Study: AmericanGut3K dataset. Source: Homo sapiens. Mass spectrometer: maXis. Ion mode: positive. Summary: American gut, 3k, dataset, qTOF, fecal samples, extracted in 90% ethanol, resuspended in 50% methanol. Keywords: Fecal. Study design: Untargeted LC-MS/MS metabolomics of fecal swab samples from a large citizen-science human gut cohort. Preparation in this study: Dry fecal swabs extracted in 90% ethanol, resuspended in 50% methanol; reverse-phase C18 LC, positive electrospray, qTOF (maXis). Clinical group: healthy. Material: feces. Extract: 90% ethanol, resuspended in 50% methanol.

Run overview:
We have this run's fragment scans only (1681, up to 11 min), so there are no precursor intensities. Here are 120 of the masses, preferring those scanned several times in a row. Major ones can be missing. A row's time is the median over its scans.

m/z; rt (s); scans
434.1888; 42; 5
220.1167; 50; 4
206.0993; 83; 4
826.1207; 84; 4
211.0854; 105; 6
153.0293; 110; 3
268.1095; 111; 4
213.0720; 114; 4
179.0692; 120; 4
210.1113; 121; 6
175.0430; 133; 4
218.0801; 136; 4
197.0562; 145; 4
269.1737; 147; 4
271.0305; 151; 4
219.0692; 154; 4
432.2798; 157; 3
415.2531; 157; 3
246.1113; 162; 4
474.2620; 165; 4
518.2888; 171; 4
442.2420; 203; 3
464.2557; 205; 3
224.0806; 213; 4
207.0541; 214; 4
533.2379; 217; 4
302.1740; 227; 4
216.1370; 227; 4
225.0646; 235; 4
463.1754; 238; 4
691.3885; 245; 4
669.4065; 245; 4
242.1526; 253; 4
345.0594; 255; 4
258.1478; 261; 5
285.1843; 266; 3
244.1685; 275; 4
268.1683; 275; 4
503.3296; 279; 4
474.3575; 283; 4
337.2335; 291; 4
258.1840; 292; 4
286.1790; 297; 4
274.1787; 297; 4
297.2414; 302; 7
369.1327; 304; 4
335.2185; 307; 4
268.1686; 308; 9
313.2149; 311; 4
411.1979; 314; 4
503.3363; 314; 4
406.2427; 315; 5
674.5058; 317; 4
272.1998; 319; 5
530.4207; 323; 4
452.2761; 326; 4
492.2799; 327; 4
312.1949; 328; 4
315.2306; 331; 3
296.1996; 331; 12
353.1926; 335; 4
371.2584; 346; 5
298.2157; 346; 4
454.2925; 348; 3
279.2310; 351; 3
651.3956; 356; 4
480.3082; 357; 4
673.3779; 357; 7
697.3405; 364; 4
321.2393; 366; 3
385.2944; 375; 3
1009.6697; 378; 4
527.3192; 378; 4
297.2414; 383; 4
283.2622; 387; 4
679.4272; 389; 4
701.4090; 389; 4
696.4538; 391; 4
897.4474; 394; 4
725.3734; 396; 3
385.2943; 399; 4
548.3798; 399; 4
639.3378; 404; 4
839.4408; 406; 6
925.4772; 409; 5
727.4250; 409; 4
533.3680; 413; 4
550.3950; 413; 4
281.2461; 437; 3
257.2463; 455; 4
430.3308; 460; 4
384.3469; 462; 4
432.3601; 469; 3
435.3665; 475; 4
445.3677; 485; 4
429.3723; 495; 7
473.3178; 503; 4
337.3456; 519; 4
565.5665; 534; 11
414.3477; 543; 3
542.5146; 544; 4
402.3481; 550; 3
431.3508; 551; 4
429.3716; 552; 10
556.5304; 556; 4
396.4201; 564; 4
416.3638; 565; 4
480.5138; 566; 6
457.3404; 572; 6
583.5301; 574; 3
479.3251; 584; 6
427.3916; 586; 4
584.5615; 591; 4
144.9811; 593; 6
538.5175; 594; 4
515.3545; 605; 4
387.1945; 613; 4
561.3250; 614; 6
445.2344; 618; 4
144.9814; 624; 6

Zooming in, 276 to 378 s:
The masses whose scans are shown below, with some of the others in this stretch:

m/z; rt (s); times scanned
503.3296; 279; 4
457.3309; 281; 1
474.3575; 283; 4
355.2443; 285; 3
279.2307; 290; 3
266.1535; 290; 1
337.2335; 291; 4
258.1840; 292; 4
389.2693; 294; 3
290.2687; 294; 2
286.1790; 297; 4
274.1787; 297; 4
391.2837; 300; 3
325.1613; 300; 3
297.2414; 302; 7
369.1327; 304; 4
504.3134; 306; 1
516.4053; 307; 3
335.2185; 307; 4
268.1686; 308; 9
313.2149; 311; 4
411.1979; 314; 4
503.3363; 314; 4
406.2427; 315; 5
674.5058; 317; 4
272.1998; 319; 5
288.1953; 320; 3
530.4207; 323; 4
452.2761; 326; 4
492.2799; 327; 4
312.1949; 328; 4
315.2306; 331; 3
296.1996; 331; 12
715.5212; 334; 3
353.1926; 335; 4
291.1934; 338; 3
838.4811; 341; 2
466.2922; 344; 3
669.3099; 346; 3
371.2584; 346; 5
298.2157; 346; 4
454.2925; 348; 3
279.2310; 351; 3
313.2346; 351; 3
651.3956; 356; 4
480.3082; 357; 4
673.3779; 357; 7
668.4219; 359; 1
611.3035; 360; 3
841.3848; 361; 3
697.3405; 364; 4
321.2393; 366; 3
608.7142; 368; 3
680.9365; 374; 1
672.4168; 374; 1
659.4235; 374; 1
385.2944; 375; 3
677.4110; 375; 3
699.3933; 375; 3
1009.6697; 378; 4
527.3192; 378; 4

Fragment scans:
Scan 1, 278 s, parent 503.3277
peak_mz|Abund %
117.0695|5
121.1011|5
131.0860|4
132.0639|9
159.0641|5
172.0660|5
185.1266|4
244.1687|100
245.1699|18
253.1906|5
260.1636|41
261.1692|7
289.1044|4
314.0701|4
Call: Small ions: 132.0639 C5H10NO3+, 121.1011 C9H13+.

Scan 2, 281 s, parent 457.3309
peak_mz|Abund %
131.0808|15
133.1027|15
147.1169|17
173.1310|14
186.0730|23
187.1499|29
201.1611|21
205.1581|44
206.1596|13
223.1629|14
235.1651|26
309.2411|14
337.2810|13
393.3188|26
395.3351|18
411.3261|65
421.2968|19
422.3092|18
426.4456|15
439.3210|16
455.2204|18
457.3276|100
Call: The ion is C29H45O4+. A better scan would help confirm this. Much of the strong signal is not assigned to this ion.

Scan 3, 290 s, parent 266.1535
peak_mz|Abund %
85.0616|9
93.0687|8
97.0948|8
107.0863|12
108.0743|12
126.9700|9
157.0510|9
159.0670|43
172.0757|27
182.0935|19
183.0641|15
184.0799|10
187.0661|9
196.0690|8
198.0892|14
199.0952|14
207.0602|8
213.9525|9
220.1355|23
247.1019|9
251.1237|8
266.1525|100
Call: Ion formula probably C18H20NO+. A better scan would help confirm this.

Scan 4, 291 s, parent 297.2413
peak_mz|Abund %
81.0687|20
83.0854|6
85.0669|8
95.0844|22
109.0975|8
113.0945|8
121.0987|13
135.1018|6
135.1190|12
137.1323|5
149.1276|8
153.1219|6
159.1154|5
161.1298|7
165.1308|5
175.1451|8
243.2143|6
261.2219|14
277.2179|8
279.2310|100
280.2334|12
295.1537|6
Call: The ion is C18H33O3+. A better scan would help confirm this.
Peak formulas, by exact mass: 279.2310: C18H31O2+ (H2O lost) | 159.1154: C12H15+ | 137.1323: C10H17+ | 113.0945: C7H13O+ | 95.0844: C7H11+ | 83.0854: C6H11+ | 81.0687: C6H9+

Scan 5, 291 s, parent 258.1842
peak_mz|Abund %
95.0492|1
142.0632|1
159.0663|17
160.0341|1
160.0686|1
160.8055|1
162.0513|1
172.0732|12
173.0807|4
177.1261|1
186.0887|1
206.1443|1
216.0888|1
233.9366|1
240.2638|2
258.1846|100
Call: The ion is C17H24NO+. A better scan would help confirm this.

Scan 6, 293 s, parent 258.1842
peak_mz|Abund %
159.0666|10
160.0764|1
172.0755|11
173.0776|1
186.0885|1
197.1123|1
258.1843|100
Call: [M+H]+ of C17H23NO; best candidate, uncertain: 2-n-octyl-4-hydroxyquinoline, CCCCCCCCc1cc(=O)c2ccccc2[nH]1.
Peak formulas, by exact mass: 258.1843: precursor | 172.0755: C11H10NO+ (C6H14 lost) | 159.0666: C10H9NO+•
Possible structures for C17H23NO [M+H]+ (probability): 0.62 2-n-octyl-4-hydroxyquinoline, CCCCCCCCc1cc(=O)c2ccccc2[nH]1 | 0.05 2-(6-methylheptyl)-1H-quinolin-4-one, CC(C)CCCCCc1cc(=O)c2ccccc2[nH]1 | 0.04 2-(4-methylheptyl)-1H-quinolin-4-one, CCCC(C)CCCc1cc(=O)c2ccccc2[nH]1 | 0.29 none of these

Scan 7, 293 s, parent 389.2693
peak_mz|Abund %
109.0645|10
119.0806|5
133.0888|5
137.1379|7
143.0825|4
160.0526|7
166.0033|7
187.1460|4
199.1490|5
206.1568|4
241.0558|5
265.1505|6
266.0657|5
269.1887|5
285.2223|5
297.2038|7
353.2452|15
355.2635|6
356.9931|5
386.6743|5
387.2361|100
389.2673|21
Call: The ion is C24H37O4+. A better scan would help confirm this. Much of the strong signal is not assigned to this ion.

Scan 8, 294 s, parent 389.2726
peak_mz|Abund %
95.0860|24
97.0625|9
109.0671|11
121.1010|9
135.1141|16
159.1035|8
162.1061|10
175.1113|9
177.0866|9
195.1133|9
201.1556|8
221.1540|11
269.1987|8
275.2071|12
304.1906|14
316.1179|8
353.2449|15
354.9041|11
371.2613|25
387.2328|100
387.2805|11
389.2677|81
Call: Losses from the precursor: H2O to 371.2613. Small ions: 121.1010 C9H13+.

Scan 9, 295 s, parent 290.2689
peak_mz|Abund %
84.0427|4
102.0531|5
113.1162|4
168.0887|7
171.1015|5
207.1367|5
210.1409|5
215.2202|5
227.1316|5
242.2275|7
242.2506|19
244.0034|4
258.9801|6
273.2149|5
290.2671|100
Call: The ion is C16H36NO3+. A better scan would help confirm this.

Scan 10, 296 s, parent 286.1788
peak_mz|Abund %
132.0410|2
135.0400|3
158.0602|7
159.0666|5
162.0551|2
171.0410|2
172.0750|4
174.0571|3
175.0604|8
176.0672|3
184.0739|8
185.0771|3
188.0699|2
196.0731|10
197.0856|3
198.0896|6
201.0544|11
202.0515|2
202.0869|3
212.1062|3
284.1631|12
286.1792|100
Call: No annotation.

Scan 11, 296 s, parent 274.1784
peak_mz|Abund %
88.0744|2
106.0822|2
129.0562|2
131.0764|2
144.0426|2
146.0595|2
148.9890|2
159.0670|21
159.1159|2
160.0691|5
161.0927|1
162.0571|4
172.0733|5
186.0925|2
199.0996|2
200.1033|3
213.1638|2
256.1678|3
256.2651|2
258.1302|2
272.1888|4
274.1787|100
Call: Likely formula C17H23NO2 ([M+H]+, ion C17H24NO2+).
Peak formulas, by exact mass: 274.1787: precursor | 256.1678: C17H22NO+ (H2O lost) | 159.1159: C12H15+ | 159.0670: C10H9NO+• | 146.0595: C9H8NO+ | 144.0426: C9H6NO+ | 88.0744: C4H10NO+
Possible structures for C17H23NO2 [M+H]+ (probability): 0.22 2-(8-hydroxyoctyl)-1H-quinolin-4-one, O=c1cc(CCCCCCCCO)[nH]c2ccccc12 | 0.09 2-heptyl-1-methoxy-4(1H)-quinolinone, CCCCCCCc1cc(=O)c2ccccc2n1OC | 0.03 CC(O)CCCCCCc1cc(=O)c2ccccc2[nH]1 (in silico) | 0.66 none of these

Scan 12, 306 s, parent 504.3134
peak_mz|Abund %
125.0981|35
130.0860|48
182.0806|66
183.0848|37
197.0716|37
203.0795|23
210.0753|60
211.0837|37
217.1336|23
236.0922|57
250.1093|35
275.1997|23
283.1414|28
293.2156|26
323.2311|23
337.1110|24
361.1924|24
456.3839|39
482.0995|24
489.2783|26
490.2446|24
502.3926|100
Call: Small ions: 130.0860 C6H12NO2+.

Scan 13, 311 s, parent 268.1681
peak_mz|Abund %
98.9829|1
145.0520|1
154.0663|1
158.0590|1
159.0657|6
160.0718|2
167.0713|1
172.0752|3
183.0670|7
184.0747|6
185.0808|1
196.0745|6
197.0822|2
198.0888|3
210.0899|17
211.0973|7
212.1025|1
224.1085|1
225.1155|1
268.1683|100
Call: C18H22NO+ fits the precursor's mass; [M+H]+ of C18H21NO. Structure not assigned.
Peak formulas, by exact mass: 268.1683: precursor | 211.0973: C14H13NO+• | 210.0899: C14H12NO+ (C4H10 lost) | 197.0822: C13H11NO+• | 196.0745: C13H10NO+ (C5H12 lost) | 184.0747: C12H10NO+ (C6H12 lost) | 183.0670: C12H9NO+• | 172.0752: C11H10NO+ (C7H12 lost) | 158.0590: C10H8NO+

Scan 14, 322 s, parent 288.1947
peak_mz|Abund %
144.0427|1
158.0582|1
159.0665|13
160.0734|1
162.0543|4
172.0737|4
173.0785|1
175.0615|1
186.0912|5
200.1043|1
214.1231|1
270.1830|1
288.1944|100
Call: The ion is C18H26NO2+. Likely class: Quinolines and derivatives.
Peak formulas, by exact mass: 288.1944: precursor | 270.1830: C18H24NO+ (H2O lost) | 172.0737: C11H10NO+ | 162.0543: C9H8NO2+ | 159.0665: C10H9NO+• | 158.0582: C10H8NO+ | 144.0427: C9H6NO+

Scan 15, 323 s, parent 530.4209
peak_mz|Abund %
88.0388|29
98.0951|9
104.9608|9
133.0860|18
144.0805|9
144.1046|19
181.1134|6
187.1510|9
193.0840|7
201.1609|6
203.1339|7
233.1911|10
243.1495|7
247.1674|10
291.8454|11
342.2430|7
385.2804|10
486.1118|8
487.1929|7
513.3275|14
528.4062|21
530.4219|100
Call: Small ions: 144.0805 C10H10N+, 98.0951 C6H12N+, 88.0388 C3H6NO2+.

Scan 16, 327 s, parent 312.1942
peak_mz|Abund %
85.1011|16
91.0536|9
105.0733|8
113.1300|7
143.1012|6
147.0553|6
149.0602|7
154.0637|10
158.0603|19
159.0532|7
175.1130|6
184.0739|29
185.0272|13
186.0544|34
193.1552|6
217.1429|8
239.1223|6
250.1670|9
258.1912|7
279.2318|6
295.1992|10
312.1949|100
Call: Small ions: 91.0536 C7H7+, 85.1011 C6H13+. Possible markers: 91.0536 (benzyl or tropylium).

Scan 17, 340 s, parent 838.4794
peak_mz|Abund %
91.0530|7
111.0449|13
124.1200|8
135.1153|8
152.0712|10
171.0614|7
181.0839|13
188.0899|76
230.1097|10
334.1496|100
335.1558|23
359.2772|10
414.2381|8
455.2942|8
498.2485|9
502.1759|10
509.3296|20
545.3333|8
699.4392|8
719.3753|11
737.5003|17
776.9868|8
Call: Small ions: 135.1153 C10H15+, 91.0530 C7H7+.

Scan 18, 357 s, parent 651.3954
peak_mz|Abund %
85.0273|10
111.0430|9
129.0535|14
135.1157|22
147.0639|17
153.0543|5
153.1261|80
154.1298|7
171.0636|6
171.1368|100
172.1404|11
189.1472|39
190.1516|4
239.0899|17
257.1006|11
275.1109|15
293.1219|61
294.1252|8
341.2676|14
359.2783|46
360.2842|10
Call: Likely formula C32H58O13 ([M+H]+, ion C32H59O13+).
Peak formulas, by exact mass: 359.2783: C20H39O5+ | 341.2676: C20H37O4+ | 293.1219: C12H21O8+ | 275.1109: C12H19O7+ | 257.1006: C12H17O6+ | 239.0899: C12H15O5+ | 189.1472: C10H21O3+ | 171.1368: C10H19O2+ | 171.0636: C8H11O4+ | 153.1261: C10H17O+ | 153.0543: C8H9O3+ | 147.0639: C6H11O4+ | 135.1157: C10H15+ | 129.0535: C6H9O3+ | 111.0430: C6H7O2+ | 85.0273: C4H5O2+
Possible structures for C32H58O13 [M+H]+ (probability): 0.49 Rha-Rha-C10-C10, CCCCCCCC(CC(=O)O)OC(=O)CC(CCCCCCC)OC1OC(C)C(O)C(O)C1OC1OC(C)C(O)C(O)C1O | 0.08 CCCCCCCC(CC(=O)O)OC(=O)CC(CCCCCCC)OC1OC(C)C(O)C(OC2OC(C)C(O)C(O)C2O)C1O | 0.43 none of these

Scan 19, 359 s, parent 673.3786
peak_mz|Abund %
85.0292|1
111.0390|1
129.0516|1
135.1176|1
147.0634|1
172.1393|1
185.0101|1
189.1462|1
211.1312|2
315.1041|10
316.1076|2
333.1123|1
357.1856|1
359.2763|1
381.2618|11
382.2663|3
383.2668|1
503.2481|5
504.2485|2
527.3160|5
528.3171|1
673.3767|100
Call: Comes out with scan 18, and the two masses fit one molecule, C32H58O13, as [M+H]+ there and [M+Na]+ here. [M+Na]+ of C32H58O13; a weak lead is Rha-Rha-C10-C10, CCCCCCCC(CC(=O)O)OC(=O)CC(CCCCCCC)OC1OC(C)C(O)C(O)C1OC1OC(C)C(O)C(O)C1O or something close to it.
Peak formulas, by exact mass: 673.3767: precursor | 527.3160: C26H48NaO9+ | 381.2618: C22H37O5+ | 359.2763: C20H39O5+ | 357.1856: C16H30NaO7+ | 333.1123: C12H22NaO9+ | 211.1312: C12H19O3+ | 147.0634: C6H11O4+ | 129.0516: C4H10NaO3+

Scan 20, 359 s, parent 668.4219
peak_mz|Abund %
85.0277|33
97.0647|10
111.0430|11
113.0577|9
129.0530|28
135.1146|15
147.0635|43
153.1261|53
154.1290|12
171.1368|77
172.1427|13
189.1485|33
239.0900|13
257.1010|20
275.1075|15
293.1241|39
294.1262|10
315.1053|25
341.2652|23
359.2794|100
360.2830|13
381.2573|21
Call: Comes out with scan 19, and the two masses fit one molecule, C32H58O13, as [M+Na]+ there and [M+NH4]+ here. So this ion is probably C32H62NO13+.
Peak formulas, by exact mass: 359.2794: C23H37NO2+• | 341.2652: C20H37O4+ | 315.1053: C14H19O8+ | 293.1241: C15H19NO5+• | 257.1010: C12H17O6+ | 239.0900: C12H15O5+ | 171.1368: C10H19O2+ | 153.1261: C10H17O+ | 147.0635: C6H11O4+ | 129.0530: C6H9O3+ | 111.0430: C6H7O2+ | 97.0647: C6H9O+ | 85.0277: C4H5O2+

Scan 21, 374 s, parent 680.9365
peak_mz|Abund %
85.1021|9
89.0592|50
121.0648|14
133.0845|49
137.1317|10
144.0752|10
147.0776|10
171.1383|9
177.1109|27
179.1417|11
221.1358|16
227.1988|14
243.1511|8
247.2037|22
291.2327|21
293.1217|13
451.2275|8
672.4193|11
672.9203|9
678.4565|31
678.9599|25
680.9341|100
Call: Small ions: 144.0752 C5H10N3O2+, 137.1317 C10H17+, 121.0648 C8H9O+, 89.0592 C4H9O2+. Possible markers: 89.0592 (polyethylene glycol unit).

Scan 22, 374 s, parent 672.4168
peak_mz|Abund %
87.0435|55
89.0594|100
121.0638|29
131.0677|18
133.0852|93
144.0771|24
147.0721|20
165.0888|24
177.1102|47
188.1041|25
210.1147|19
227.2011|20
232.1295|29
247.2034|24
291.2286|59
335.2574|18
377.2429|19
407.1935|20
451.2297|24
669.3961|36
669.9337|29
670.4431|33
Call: Small ions: 133.0852 C6H13O3+, 89.0594 C4H9O2+, 87.0435 C4H7O2+. Possible markers: 133.0852 (polyethylene glycol unit), 89.0594 (polyethylene glycol unit).

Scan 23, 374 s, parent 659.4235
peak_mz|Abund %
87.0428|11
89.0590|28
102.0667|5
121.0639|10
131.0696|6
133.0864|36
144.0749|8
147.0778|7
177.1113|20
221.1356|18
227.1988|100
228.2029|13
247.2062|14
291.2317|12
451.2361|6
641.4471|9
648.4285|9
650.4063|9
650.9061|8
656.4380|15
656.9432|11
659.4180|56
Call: Small ions: 144.0749 C5H10N3O2+, 131.0696 C6H11O3+, 89.0590 C4H9O2+, 87.0428 C4H7O2+. Possible markers: 89.0590 (polyethylene glycol unit).

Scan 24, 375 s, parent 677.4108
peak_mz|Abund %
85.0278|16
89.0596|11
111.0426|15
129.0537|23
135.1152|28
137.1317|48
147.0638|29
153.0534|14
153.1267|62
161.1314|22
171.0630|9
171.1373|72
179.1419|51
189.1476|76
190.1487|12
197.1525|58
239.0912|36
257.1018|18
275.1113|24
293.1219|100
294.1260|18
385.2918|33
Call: Likely formula C34H60O13 ([M+H]+, ion C34H61O13+).
Peak formulas, by exact mass: 385.2918: C22H41O5+ | 293.1219: C12H21O8+ | 275.1113: C12H19O7+ | 197.1525: C12H21O2+ | 189.1476: C10H21O3+ | 179.1419: C12H19O+ | 171.1373: C10H19O2+ | 171.0630: C8H11O4+ | 161.1314: C12H17+ | 153.1267: C10H17O+ | 153.0534: C8H9O3+ | 147.0638: C6H11O4+ | 137.1317: C10H17+ | 135.1152: C10H15+ | 129.0537: C6H9O3+ | 111.0426: C6H7O2+ | 89.0596: C4H9O2+ | 85.0278: C4H5O2+
Possible structures for C34H60O13 [M+H]+ (probability): 0.10 CCCCCCCC=CC(CC(=O)O)OC(=O)CC(CCCCCCC)OC1OC(C)C(O)C(O)C1OC1OC(C)C(O)C(O)C1O (in silico) | 0.03 CCCCCC=CCCC(CC(=O)OC(CCCCCCC)CC(=O)O)OC1OC(C)C(O)C(O)C1OC1OC(C)C(O)C(O)C1O | 0.87 none of these

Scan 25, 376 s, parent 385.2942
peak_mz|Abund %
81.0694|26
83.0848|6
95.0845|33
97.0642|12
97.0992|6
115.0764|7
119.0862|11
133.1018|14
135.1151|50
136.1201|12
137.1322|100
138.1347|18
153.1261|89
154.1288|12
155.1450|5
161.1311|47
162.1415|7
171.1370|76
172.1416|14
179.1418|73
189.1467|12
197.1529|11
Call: Ion formula probably C22H41O5+.
Peak formulas, by exact mass: 197.1529: C12H21O2+ | 189.1467: C10H21O3+ | 179.1418: C12H19O+ | 171.1370: C10H19O2+ | 161.1311: C12H17+ | 153.1261: C10H17O+ | 137.1322: C10H17+ | 135.1151: C10H15+ | 97.0642: C6H9O+ | 95.0845: C7H11+ | 83.0848: C6H11+ | 81.0694: C6H9+

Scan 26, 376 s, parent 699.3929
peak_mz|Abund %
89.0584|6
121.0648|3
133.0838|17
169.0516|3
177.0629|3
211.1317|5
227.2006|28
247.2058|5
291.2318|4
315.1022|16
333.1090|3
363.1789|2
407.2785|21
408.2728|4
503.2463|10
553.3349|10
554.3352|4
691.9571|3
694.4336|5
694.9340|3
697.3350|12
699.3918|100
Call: Elutes with scan 24, and together they fit one molecule, C34H60O13, as [M+H]+ there and [M+Na]+ here. That would make the ion C34H60NaO13+.

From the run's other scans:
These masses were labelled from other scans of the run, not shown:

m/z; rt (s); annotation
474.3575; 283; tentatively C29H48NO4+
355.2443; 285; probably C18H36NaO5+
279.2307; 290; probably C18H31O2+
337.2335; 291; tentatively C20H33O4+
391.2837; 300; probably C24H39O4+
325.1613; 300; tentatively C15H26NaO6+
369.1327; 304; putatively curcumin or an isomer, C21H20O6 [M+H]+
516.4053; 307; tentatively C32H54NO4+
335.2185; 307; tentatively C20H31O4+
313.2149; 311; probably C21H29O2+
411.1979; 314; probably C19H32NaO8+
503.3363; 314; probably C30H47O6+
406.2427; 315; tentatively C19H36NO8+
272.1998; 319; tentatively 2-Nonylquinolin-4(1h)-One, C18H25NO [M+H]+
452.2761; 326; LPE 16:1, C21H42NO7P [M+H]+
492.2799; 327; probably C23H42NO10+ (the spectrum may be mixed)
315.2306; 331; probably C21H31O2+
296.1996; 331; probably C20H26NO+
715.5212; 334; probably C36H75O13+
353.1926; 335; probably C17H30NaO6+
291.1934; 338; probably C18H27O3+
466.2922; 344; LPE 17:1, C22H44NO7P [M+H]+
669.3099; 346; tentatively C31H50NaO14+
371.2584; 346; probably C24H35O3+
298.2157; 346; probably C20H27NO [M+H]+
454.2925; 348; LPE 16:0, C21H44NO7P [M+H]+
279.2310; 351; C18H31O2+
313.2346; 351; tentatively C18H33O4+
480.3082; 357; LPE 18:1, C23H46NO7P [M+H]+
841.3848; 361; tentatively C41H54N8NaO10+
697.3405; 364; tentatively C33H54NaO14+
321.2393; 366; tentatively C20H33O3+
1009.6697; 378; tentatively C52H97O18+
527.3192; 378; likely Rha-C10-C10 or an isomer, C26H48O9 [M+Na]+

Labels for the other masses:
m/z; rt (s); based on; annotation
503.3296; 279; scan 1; unknown
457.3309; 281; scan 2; probably C29H45O4+ (the spectrum may be mixed)
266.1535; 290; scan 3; tentatively C18H20NO+
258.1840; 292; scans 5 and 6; tentatively 2-n-octyl-4-hydroxyquinoline, C17H23NO [M+H]+
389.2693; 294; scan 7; probably C24H37O4+ (the spectrum may be mixed)
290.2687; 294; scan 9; probably C16H36NO3+
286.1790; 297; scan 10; unknown
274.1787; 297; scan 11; probably C17H23NO2 [M+H]+
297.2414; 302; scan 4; probably C18H33O3+
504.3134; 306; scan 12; unknown
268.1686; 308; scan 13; probably C18H21NO [M+H]+
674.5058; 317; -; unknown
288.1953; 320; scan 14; C18H26NO2+
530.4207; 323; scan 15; unknown
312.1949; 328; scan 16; unknown
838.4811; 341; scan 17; unknown
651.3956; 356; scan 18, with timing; probably [M+H]+ of the molecule that gives 673.3779 (tentatively Rha-Rha-C10-C10 or an isomer)
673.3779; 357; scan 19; tentatively Rha-Rha-C10-C10 or an isomer, C32H58O13 [M+Na]+
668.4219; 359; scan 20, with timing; probably [M+NH4]+ of the molecule that gives 673.3779 (tentatively Rha-Rha-C10-C10 or an isomer)
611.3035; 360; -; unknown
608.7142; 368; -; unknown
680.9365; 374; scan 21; unknown
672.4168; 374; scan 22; unknown
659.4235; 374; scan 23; unknown
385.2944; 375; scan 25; tentatively C22H41O5+
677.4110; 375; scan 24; probably C34H60O13 [M+H]+
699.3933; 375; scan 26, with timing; probably [M+Na]+ of the molecule that gives 677.4110 (C34H60O13)

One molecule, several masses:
- At 357 s, 3 masses probably come from one molecule, tentatively Rha-Rha-C10-C10 or an isomer (C32H58O13): 673.3779 [M+Na]+, 651.3956 [M+H]+ and 668.4219 [M+NH4]+.
- At 375 s, 2 masses probably come from one molecule, C34H60O13: 677.4110 [M+H]+ and 699.3933 [M+Na]+.